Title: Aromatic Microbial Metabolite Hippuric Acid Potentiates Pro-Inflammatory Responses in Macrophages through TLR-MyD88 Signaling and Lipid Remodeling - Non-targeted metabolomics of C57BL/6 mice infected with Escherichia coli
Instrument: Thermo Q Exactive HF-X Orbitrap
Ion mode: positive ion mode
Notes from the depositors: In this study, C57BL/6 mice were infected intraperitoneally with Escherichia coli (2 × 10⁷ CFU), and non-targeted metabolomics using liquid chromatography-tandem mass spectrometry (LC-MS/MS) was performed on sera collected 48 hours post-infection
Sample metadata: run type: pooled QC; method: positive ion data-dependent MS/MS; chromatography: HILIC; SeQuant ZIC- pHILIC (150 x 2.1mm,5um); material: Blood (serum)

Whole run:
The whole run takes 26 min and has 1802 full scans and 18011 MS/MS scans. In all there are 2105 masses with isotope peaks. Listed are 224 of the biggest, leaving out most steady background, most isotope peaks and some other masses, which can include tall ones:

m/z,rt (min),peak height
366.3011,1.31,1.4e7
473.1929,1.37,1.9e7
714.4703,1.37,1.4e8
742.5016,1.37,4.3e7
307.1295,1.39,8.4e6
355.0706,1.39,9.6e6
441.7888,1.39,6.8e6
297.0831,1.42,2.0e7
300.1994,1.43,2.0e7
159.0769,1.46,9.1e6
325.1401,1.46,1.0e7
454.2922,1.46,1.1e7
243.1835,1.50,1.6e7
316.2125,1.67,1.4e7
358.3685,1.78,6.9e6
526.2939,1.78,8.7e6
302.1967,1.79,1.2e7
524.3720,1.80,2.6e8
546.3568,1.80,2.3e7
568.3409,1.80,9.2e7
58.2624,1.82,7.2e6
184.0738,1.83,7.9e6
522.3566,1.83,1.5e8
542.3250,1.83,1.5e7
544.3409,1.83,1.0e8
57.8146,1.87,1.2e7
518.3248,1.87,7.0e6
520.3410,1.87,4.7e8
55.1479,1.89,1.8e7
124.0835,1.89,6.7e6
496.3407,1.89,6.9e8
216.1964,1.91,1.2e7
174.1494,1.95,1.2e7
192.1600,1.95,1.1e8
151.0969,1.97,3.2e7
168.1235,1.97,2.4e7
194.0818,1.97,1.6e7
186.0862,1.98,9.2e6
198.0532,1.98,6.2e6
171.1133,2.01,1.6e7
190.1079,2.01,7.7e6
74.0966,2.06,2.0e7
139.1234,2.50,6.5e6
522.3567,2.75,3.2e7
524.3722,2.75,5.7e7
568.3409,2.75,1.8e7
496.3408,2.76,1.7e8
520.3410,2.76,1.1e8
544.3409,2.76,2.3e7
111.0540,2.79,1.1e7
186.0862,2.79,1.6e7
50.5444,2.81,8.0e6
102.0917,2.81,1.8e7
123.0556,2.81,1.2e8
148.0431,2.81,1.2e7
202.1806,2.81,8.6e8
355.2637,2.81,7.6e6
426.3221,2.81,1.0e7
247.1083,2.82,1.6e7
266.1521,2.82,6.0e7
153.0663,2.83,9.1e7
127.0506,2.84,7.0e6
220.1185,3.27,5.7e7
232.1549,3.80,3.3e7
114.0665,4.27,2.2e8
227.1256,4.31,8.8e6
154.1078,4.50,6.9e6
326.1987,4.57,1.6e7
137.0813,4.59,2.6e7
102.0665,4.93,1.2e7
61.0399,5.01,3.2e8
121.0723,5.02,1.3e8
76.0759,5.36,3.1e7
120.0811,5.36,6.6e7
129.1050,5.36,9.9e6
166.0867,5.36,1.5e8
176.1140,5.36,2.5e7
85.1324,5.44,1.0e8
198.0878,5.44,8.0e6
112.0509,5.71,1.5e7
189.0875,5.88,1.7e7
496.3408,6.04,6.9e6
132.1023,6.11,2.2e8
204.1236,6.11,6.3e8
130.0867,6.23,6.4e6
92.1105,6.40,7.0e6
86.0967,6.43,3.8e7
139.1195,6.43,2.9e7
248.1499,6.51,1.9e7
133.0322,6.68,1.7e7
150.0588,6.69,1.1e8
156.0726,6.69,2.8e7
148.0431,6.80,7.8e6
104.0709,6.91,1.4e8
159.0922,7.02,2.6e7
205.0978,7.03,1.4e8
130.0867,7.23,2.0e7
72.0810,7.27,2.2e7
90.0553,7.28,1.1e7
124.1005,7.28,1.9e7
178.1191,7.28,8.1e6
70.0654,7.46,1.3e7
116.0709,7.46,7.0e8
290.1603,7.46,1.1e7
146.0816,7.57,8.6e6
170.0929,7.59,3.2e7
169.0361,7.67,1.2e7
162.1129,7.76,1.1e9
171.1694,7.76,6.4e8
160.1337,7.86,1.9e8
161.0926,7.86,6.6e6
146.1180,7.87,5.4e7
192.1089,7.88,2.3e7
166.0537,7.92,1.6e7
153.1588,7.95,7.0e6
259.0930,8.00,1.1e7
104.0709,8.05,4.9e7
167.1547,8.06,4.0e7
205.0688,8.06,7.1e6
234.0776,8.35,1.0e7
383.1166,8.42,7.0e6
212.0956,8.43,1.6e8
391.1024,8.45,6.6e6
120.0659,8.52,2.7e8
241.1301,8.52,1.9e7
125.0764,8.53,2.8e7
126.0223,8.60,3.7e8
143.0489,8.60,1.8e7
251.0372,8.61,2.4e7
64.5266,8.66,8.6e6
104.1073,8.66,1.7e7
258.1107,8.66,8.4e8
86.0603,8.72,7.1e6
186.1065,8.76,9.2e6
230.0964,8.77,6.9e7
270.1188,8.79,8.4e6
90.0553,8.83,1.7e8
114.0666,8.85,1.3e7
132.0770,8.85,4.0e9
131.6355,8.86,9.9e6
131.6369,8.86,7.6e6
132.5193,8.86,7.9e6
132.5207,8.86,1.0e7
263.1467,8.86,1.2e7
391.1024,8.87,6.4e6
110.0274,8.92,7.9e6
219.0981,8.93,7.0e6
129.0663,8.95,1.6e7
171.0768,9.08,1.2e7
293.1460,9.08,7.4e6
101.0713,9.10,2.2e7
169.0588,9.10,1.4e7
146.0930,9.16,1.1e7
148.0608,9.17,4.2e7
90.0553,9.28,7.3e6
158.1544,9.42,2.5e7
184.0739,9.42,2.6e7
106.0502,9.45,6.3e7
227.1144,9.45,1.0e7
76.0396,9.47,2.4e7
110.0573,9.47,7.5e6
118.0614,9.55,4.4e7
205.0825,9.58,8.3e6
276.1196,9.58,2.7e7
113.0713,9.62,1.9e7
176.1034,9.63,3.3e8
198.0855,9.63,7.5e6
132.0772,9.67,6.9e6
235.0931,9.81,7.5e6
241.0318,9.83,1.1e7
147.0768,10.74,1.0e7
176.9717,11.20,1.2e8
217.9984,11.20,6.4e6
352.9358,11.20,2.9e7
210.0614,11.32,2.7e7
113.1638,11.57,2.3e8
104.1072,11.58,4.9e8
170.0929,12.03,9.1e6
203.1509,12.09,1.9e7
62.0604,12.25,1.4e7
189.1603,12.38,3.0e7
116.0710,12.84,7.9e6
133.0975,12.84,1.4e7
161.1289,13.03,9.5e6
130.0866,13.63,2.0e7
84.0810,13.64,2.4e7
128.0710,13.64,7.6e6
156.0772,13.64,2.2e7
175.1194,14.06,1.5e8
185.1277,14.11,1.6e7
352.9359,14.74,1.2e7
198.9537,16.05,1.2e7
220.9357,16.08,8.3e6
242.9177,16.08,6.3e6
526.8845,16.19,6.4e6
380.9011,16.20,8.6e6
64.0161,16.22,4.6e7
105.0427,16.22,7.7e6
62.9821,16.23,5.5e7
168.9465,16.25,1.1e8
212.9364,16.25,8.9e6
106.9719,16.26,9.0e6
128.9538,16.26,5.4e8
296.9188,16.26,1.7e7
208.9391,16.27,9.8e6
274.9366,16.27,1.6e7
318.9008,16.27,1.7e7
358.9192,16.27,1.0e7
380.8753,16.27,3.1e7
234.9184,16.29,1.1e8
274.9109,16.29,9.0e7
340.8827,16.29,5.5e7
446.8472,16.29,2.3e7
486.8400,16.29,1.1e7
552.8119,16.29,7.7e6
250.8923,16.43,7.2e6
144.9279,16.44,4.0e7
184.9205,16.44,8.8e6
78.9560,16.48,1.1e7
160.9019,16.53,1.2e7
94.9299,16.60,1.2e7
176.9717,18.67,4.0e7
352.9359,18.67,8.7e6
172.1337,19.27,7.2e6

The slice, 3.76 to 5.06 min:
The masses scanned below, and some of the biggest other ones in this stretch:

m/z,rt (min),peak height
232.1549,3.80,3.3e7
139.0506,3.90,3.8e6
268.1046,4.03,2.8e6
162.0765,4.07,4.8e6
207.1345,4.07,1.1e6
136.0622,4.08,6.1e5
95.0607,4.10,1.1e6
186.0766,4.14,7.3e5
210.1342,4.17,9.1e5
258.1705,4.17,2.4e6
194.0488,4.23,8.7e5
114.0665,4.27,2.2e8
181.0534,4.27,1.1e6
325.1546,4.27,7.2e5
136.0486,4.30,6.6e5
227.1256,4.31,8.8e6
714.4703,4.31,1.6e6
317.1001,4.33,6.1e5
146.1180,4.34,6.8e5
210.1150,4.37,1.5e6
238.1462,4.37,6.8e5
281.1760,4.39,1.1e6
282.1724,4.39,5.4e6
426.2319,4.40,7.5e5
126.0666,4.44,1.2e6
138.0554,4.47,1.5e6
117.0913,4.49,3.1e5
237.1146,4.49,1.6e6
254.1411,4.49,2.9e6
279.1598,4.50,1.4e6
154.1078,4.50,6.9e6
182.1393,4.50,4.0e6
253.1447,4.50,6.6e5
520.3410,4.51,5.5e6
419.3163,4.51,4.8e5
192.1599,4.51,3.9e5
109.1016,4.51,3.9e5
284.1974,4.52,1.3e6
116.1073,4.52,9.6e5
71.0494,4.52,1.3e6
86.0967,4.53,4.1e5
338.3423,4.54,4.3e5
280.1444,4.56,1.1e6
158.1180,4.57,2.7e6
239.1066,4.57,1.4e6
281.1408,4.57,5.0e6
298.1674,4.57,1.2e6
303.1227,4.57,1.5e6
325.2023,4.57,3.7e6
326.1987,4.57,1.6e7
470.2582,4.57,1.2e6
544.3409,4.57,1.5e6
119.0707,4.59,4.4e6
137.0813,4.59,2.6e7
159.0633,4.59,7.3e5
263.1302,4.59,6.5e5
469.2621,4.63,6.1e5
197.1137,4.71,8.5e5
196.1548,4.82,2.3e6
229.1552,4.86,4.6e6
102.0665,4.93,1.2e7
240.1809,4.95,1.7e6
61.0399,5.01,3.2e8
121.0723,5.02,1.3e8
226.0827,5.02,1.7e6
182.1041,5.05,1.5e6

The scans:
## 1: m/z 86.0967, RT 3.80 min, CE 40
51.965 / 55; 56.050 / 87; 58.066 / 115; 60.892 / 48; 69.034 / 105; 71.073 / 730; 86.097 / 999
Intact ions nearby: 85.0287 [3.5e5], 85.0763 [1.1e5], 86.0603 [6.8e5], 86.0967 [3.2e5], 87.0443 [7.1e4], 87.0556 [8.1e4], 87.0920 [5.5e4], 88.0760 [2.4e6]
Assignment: Ion formula C5H12N+; adduct and structure open. Possibly formed in the source. Estimated probability 0.97.
Peaks:
  56.050 C3H6N+ (loss of C2H6)
  58.066 C3H8N+ (loss of C2H4)
  86.097 C5H12N+ (precursor)

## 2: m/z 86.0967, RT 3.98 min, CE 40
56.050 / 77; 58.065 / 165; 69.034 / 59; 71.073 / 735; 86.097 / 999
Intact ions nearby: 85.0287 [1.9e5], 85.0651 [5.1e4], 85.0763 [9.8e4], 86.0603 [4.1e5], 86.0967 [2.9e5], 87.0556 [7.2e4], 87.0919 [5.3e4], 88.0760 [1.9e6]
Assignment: Ion formula C5H12N+; adduct and structure open. Possibly formed in the source. Estimated probability 0.98.
Peaks:
  56.050 C3H6N+ (loss of C2H6)
  58.065 C3H8N+ (loss of C2H4)
  86.097 C5H12N+ (precursor)

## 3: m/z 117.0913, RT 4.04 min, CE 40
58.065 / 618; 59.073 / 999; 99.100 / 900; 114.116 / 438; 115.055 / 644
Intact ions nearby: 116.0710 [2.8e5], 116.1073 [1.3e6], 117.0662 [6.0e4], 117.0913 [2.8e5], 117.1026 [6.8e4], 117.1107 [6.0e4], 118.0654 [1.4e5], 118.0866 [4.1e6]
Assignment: Likely formula C6H12O2 ([M+H]+, ion C6H13O2+). Some main peaks are unassigned, so the spectrum may be mixed. The spectrum may be mixed.

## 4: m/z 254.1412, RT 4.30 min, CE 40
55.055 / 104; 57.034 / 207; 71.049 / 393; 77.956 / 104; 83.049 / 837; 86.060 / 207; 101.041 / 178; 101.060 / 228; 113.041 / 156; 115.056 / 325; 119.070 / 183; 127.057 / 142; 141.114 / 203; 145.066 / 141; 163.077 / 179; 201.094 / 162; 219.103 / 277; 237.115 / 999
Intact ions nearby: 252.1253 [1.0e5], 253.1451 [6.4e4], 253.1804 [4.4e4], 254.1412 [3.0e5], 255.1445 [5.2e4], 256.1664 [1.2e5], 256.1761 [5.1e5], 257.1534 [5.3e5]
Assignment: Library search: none. Formula: undetermined. Neutral losses: NH3 to 237.115, H2O + NH3 to 219.103, C3H9NO2 to 163.077. Low-mass fragments fit 119.070 C5H11O3+, 101.060 C5H9O2+, 55.055 C4H7+.

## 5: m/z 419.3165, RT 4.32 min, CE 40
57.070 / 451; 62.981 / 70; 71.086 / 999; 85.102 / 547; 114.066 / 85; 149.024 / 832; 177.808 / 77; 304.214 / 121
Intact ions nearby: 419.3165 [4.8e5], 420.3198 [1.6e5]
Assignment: Ion formula C26H43O4+; adduct and structure open. Estimated probability 1.00. Class: Benzene and substituted derivatives.
Peaks:
  57.070 C4H9+
  71.086 C5H11+
  85.102 C6H13+
  149.024 C8H5O3+

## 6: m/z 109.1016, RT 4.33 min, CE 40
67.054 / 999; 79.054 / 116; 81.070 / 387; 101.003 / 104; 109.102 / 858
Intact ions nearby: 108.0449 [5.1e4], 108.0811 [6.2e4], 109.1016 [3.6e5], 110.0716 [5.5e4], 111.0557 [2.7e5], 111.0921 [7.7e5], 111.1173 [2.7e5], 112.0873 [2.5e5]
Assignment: Ion formula C8H13+; adduct and structure open. Possibly formed in the source. Estimated probability 1.00.
Peaks:
  67.054 C5H7+ (loss of C3H6)
  79.054 C6H7+ (loss of C2H6)
  81.070 C6H9+ (loss of C2H4)
  109.102 C8H13+ (precursor)

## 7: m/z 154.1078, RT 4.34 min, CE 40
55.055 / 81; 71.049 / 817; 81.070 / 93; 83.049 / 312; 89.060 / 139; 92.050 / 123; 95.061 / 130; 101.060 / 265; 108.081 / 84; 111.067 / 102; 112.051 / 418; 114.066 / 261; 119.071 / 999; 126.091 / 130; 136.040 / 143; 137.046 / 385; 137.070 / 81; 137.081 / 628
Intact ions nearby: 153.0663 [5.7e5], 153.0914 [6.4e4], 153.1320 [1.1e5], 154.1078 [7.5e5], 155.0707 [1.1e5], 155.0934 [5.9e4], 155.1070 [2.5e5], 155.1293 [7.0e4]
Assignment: Ion formula C5H16NO4+; adduct and structure open. This ion alone may not settle the call. Estimated probability 0.98.
Peaks:
  55.055 C4H7+
  71.049 C4H7O+
  83.049 C5H7O+
  89.060 C4H9O2+
  101.060 C5H9O2+ (loss of 2 H2O + NH3)
  119.071 C5H11O3+ (loss of H2O + NH3)
  137.081 C5H13O4+ (loss of NH3)

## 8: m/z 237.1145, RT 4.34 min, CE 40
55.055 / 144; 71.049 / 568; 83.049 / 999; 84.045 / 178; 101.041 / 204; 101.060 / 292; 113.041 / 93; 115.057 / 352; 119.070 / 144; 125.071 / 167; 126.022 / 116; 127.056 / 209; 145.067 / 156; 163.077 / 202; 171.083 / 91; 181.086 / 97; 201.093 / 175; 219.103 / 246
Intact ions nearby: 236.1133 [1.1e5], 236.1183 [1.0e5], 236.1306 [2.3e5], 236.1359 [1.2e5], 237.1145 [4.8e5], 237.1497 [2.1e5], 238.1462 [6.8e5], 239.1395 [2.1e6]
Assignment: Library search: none. Formula: undetermined. Neutral losses: H2O to 219.103, 2 H2O to 201.093. Low-mass fragments fit 119.070 C5H11O3+, 101.060 C5H9O2+, 71.049 C4H7O+, 55.055 C4H7+.

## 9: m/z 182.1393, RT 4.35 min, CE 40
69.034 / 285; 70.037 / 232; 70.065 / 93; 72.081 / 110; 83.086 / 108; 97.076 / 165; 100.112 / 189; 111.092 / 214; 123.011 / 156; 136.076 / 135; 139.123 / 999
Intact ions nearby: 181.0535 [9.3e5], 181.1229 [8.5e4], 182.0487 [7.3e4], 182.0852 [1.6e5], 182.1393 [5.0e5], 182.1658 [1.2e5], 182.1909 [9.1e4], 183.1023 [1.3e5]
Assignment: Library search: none. Formula: undetermined. Low-mass fragments fit 139.123 C8H15N2+, 111.092 C6H11N2+, 97.076 C5H9N2+. The spectrum may be mixed.

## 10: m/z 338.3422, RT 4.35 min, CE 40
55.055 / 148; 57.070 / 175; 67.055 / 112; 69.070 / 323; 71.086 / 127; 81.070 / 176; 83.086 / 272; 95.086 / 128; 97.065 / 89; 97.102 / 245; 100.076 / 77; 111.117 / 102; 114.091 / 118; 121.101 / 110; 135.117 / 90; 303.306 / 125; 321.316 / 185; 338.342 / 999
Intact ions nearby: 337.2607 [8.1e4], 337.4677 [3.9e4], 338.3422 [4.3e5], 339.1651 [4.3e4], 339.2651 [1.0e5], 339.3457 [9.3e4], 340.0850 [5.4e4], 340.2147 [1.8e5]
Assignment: C22H43NO, seen as [M+H]+: FA 22:1 amide. The chain is known only by its carbons and double bonds. Compound class: fatty acid amide.
Peaks:
  55.055 C4H7+
  57.070 C4H9+
  67.055 C5H7+
  69.070 C5H9+
  71.086 C5H11+
  81.070 C6H9+
  83.086 C6H11+
  95.086 C7H11+
  97.065 C6H9O+
  97.102 C7H13+
  100.076 C5H10NO+
  111.117 C8H15+
  114.091 C6H12NO+
  121.101 C9H13+
  135.117 C10H15+
  303.306 C22H39+ (loss of H2O + NH3)
  321.316 C22H41O+ (loss of NH3)
  338.342 C22H44NO+ (precursor)

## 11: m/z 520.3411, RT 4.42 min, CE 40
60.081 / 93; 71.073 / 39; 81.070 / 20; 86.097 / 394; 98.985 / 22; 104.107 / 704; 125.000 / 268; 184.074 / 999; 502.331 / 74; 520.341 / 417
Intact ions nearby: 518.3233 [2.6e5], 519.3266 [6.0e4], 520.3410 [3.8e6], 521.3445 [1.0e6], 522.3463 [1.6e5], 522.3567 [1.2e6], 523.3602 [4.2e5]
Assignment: Fragments are those of a lysophosphatidylcholine. Mass fits LPC 18:2, C26H50NO7P, as [M+H]+.
Peaks:
  60.081 C3H10N+
  86.097 C5H12N+
  104.107 C5H14NO+
  125.000 C2H6O4P+
  184.074 C5H15NO4P+
  502.331 C26H49NO6P+ (loss of H2O)
  520.341 C26H51NO7P+ (precursor)

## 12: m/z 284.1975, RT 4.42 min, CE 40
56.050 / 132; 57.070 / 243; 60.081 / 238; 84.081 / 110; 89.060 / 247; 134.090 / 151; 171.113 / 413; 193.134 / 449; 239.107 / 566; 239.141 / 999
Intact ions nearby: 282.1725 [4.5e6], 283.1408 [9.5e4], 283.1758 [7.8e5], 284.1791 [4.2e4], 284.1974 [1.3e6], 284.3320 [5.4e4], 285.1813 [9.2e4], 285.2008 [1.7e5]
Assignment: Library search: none. Formula: undetermined. Neutral losses: C3H9NO2 to 193.134. Low-mass fragments fit 89.060 C4H9O2+, 84.081 C5H10N+, 60.081 C3H10N+, 57.070 C4H9+, 56.050 C3H6N+. Possible markers: 89.060 (polyethylene glycol unit).

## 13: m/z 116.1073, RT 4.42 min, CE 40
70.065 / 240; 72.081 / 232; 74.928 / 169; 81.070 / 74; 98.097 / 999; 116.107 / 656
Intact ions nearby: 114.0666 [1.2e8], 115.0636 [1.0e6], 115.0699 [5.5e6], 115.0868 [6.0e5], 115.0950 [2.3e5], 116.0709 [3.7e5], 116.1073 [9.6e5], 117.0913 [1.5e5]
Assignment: Ion formula C6H14NO+; adduct and structure open. Estimated probability 1.00.
Peaks:
  70.065 C4H8N+ (loss of C2H6O)
  72.081 C4H10N+ (loss of C2H4O)
  81.070 C6H9+ (loss of H2O + NH3)
  98.097 C6H12N+ (loss of H2O)
  116.107 C6H14NO+ (precursor)

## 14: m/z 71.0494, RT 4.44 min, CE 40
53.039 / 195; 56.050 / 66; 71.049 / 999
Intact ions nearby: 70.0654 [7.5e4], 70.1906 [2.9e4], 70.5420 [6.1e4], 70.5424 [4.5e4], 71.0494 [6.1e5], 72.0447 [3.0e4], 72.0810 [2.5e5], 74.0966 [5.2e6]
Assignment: Appears at about the same time as scan 7, which has this ion among its fragments, so it may be a piece broken off in the ion source. Without that clue: Likely formula C4H6O ([M+H]+, ion C4H7O+). A better scan would help confirm this. Estimated probability 0.81.
Possible structures for C4H6O [M+H]+ (probability):
  Methyl vinyl ketone, C=CC(C)=O: 26%
  Methacrolein, C=C(C)C=O: 5%
  none of these: 69%
Peaks:
  53.039 C4H5+ (loss of H2O)
  71.049 C4H7O+ (precursor)

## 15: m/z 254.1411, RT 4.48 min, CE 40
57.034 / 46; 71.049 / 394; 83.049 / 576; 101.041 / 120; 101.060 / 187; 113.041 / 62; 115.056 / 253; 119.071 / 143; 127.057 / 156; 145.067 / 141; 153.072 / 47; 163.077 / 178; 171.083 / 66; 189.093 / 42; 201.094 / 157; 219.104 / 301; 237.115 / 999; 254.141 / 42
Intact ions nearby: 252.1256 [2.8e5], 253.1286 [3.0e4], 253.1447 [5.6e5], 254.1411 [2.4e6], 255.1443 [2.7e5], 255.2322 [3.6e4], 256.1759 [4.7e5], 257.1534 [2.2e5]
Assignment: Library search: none. Formula: undetermined. Neutral losses: NH3 to 237.115, H2O + NH3 to 219.104, C3H9NO2 to 163.077. Low-mass fragments fit 119.071 C5H11O3+.

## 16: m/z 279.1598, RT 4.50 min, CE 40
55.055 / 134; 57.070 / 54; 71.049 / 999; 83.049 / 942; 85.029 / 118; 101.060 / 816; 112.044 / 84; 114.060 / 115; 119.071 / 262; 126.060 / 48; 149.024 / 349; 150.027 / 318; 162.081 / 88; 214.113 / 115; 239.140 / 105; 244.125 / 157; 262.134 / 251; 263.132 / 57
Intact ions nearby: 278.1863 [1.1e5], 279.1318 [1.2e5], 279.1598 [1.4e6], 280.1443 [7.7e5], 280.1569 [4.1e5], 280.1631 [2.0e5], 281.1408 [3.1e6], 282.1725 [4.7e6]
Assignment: Ion formula C16H23O4+; adduct and structure open. Estimated probability 0.97.
Peaks:
  55.055 C4H7+
  57.070 C4H9+
  71.049 C4H7O+
  83.049 C5H7O+
  85.029 C4H5O2+
  101.060 C5H9O2+
  119.071 C5H11O3+
  149.024 C8H5O3+

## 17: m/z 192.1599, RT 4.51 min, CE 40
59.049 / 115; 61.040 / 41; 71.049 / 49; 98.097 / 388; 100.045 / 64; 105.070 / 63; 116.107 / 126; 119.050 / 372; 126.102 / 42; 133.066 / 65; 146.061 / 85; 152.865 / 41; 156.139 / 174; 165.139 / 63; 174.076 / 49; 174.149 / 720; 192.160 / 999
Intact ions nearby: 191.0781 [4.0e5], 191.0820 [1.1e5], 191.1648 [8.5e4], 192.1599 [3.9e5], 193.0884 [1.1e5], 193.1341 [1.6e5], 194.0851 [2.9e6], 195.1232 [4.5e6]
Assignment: Likely formula C9H21NO3 ([M+H]+, ion C9H22NO3+). Estimated probability 0.99. Class: Organonitrogen compounds.
Possible structures for C9H21NO3 [M+H]+ (probability):
  Triisopropanolamine, CC(O)CN(CC(C)O)CC(C)O: 29%
  none of these: 71%
Peaks:
  59.049 C3H7O+
  71.049 C4H7O+
  98.097 C6H12N+
  105.070 C8H9+
  116.107 C6H14NO+ (loss of C3H8O2)
  156.139 C9H18NO+ (loss of 2 H2O)
  174.149 C9H20NO2+ (loss of H2O)
  192.160 C9H22NO3+ (precursor)

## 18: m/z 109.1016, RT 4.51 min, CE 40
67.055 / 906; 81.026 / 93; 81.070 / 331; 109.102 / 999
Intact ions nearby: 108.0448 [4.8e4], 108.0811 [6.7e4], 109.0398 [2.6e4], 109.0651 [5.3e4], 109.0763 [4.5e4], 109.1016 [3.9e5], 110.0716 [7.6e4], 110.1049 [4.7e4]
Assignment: Ion formula C8H13+; adduct and structure open. Estimated probability 0.94.
Peaks:
  67.055 C5H7+ (loss of C3H6)
  81.070 C6H9+ (loss of C2H4)
  109.102 C8H13+ (precursor)

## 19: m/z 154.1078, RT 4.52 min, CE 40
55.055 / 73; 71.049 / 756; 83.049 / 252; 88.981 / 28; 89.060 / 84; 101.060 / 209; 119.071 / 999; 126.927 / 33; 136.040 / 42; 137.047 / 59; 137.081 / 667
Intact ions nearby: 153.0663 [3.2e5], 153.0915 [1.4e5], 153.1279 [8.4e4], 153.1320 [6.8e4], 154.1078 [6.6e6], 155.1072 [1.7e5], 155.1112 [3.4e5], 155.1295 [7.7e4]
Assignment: [M+NH4]+ of C5H12O4, probably Pentaerythritol, OCC(CO)(CO)CO. Estimated probability 0.74. Class: Organooxygen compounds.
Possible structures for C5H12O4 [M+NH4]+ (probability):
  Pentaerythritol, OCC(CO)(CO)CO: 74%
  2-Methylerythritol, CC(O)(CO)C(O)CO: 3%
  none of these: 23%
Peaks:
  55.055 C4H7+
  71.049 C4H7O+
  83.049 C5H7O+
  89.060 C4H9O2+
  101.060 C5H9O2+ (loss of 2 H2O + NH3)
  119.071 C5H11O3+ (loss of H2O + NH3)
  137.081 C5H13O4+ (loss of NH3)

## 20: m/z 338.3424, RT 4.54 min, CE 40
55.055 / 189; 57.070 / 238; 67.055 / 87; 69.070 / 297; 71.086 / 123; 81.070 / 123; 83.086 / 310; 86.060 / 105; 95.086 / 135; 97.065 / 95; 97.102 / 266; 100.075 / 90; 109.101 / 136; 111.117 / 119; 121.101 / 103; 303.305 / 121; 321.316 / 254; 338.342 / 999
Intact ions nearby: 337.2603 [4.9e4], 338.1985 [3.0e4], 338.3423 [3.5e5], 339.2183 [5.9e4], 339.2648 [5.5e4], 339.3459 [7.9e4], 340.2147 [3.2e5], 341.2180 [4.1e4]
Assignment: [M+H]+ of C22H43NO. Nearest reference: FA 22:1 amide; the fit is partial. Compound class: fatty acid amide.
Peaks:
  55.055 C4H7+
  57.070 C4H9+
  67.055 C5H7+
  69.070 C5H9+
  71.086 C5H11+
  81.070 C6H9+
  83.086 C6H11+
  95.086 C7H11+
  97.102 C7H13+
  100.075 C5H10NO+
  109.101 C8H13+
  111.117 C8H15+
  121.101 C9H13+
  303.305 C22H39+ (loss of H2O + NH3)
  321.316 C22H41O+ (loss of NH3)
  338.342 C22H44NO+ (precursor)

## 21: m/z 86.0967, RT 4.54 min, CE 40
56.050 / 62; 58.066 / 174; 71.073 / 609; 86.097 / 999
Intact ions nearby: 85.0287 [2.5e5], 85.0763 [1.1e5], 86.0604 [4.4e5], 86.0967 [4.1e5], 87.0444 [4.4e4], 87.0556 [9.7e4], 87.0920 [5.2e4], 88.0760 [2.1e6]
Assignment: Ion formula C5H12N+; adduct and structure open. Estimated probability 1.00. Class: Organonitrogen compounds. Possibly formed in the source.
Peaks:
  56.050 C3H6N+ (loss of C2H6)
  58.066 C3H8N+ (loss of C2H4)
  86.097 C5H12N+ (precursor)

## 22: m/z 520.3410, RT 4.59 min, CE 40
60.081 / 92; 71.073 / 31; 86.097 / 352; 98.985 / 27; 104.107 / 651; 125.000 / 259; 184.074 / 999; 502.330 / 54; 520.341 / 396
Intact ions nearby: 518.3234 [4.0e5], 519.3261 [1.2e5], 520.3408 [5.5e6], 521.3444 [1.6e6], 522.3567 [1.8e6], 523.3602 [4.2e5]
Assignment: LPC 18:2, C26H50NO7P, [M+H]+; lysophosphatidylcholine by its class-specific fragments.
Peaks:
  60.081 C3H10N+
  86.097 C5H12N+
  104.107 C5H14NO+
  125.000 C2H6O4P+
  184.074 C5H15NO4P+
  502.330 C26H49NO6P+ (loss of H2O)
  520.341 C26H51NO7P+ (precursor)

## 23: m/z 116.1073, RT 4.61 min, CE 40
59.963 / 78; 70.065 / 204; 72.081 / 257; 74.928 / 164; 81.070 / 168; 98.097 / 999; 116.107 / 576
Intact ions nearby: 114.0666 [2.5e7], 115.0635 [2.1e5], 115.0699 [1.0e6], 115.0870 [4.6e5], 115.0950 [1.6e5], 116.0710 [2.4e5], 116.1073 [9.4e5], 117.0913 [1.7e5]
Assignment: Ion formula C6H14NO+; adduct and structure open. Estimated probability 1.00.
Peaks:
  70.065 C4H8N+ (loss of C2H6O)
  72.081 C4H10N+ (loss of C2H4O)
  81.070 C6H9+ (loss of H2O + NH3)
  98.097 C6H12N+ (loss of H2O)
  116.107 C6H14NO+ (precursor)

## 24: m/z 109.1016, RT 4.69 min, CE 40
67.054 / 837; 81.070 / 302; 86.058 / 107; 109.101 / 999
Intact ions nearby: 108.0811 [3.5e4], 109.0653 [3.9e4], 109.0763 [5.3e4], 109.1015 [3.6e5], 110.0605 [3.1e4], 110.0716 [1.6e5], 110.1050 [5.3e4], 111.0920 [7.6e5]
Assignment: Ion formula C8H13+; adduct and structure open. Estimated probability 0.96.
Peaks:
  67.054 C5H7+ (loss of C3H6)
  81.070 C6H9+ (loss of C2H4)
  109.101 C8H13+ (precursor)

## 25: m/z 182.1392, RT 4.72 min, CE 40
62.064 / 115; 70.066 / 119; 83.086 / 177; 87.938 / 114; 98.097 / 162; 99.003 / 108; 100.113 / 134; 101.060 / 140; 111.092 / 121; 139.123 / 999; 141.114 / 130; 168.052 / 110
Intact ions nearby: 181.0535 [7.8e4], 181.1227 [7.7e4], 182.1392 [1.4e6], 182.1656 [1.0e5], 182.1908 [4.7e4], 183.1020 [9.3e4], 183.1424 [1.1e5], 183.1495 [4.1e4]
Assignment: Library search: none. Formula: undetermined. Low-mass fragments fit 141.114 C6H13N4+, 139.123 C8H15N2+, 111.092 C6H11N2+.

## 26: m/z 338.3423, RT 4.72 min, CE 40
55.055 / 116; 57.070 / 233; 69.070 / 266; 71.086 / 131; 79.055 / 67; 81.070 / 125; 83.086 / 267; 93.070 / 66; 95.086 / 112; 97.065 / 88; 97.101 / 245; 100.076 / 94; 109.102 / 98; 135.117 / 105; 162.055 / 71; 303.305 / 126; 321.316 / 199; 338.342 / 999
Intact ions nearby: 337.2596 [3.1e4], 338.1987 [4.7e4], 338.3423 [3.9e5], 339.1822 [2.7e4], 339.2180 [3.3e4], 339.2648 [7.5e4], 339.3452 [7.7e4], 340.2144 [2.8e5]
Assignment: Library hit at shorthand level: FA 22:1 amide | C22H43NO | [M+H]+. Class: fatty acid amide.
Peaks:
  55.055 C4H7+
  57.070 C4H9+
  69.070 C5H9+
  71.086 C5H11+
  79.055 C6H7+
  81.070 C6H9+
  83.086 C6H11+
  93.070 C7H9+
  95.086 C7H11+
  97.065 C6H9O+
  97.101 C7H13+
  100.076 C5H10NO+
  109.102 C8H13+
  135.117 C10H15+
  303.305 C22H39+ (loss of H2O + NH3)
  321.316 C22H41O+ (loss of NH3)
  338.342 C22H44NO+ (precursor)

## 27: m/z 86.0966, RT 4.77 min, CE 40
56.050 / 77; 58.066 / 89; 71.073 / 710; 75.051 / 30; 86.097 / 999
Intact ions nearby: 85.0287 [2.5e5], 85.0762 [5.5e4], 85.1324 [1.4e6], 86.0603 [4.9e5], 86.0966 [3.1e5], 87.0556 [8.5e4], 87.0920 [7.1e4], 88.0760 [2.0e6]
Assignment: Ion formula C5H12N+; adduct and structure open. Possibly formed in the source. Estimated probability 0.98.
Peaks:
  56.050 C3H6N+ (loss of C2H6)
  58.066 C3H8N+ (loss of C2H4)
  86.097 C5H12N+ (precursor)

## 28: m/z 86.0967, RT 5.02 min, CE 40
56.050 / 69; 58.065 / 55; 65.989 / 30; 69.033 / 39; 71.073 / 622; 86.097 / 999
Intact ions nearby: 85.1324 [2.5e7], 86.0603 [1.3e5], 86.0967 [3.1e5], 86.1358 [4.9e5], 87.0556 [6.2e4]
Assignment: Ion formula C5H12N+; adduct and structure open. This ion alone may not settle the call. Estimated probability 0.98.
Peaks:
  56.050 C3H6N+ (loss of C2H6)
  58.065 C3H8N+ (loss of C2H4)
  86.097 C5H12N+ (precursor)

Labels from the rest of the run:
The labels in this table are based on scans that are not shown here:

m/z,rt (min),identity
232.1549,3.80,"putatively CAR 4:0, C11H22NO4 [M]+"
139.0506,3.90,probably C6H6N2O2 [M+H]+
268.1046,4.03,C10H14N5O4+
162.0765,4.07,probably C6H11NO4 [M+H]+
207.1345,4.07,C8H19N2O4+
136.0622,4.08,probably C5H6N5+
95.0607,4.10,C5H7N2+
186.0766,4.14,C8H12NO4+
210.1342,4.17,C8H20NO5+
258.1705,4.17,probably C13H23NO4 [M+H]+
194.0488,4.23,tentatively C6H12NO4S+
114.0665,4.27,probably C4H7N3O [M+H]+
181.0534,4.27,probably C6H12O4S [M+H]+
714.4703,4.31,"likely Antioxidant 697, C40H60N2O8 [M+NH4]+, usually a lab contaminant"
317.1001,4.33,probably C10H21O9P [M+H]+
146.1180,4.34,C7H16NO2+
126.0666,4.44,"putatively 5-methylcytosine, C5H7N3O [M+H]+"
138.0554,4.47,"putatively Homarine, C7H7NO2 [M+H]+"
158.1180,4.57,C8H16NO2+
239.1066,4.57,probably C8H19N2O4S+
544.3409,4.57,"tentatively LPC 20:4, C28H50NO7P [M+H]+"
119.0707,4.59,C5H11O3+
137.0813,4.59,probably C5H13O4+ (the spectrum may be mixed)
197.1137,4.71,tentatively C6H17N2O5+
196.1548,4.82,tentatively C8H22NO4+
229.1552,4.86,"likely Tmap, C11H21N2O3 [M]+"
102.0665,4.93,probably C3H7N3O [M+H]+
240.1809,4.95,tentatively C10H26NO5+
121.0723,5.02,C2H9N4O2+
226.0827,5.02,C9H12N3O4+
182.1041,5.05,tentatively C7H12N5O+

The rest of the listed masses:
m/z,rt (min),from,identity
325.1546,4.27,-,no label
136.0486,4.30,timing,probably [M+Na]+ of the molecule that gives 114.0665 (C4H7N3O)
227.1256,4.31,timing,probably [2M+H]+ of the molecule that gives 114.0665 (C4H7N3O)
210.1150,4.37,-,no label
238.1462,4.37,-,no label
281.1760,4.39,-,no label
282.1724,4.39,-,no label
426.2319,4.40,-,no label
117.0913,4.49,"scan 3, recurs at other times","probably C6H12O2 [M+H]+ (the spectrum may be mixed) (perhaps background, or a peak's tail)"
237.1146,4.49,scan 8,no label
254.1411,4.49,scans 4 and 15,no label
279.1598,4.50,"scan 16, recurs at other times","C16H23O4+ (perhaps background, or a peak's tail)"
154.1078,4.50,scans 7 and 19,"likely Pentaerythritol, C5H12O4 [M+NH4]+"
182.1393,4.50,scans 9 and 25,no label
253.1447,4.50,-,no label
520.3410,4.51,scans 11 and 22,"LPC 18:2, C26H50NO7P [M+H]+"
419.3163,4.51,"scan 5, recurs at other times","C26H43O4+ (perhaps background, or a peak's tail)"
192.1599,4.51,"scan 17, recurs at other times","probably C9H21NO3 [M+H]+ (perhaps background, or a peak's tail)"
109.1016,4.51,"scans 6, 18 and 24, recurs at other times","C8H13+ (perhaps background, or a peak's tail)"
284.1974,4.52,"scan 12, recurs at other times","no label (perhaps background, or a peak's tail)"
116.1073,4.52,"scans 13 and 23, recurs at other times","C6H14NO+ (perhaps background, or a peak's tail)"
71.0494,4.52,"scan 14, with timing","C4H7O+, probably an in-source fragment of the molecule that gives 154.1078 (likely Pentaerythritol)"
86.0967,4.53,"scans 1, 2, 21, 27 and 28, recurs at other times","probably C5H12N+ (perhaps background, or a peak's tail)"
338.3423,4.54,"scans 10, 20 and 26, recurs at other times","putatively FA 22:1 amide, C22H43NO [M+H]+, usually a lab contaminant (perhaps background, or a peak's tail)"
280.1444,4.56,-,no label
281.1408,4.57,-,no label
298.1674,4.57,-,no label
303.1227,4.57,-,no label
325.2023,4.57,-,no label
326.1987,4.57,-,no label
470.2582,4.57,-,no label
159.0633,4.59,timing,probably [M+Na]+ of the molecule that gives 137.0813 (C5H12O4)
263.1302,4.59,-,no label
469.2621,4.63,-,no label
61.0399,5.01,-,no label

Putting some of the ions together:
- At 4.27 min, 3 masses probably come from one molecule, C4H7N3O: 114.0665 [M+H]+, 136.0486 [M+Na]+ and 227.1256 [2M+H]+.
- At 4.50 min, 2 masses probably come from one molecule, likely Pentaerythritol (C5H12O4): 154.1078 [M+NH4]+ and 71.0494 fragment.
- At 4.59 min, 2 masses probably come from one molecule, C5H12O4: 137.0813 [M+H]+ and 159.0633 [M+Na]+.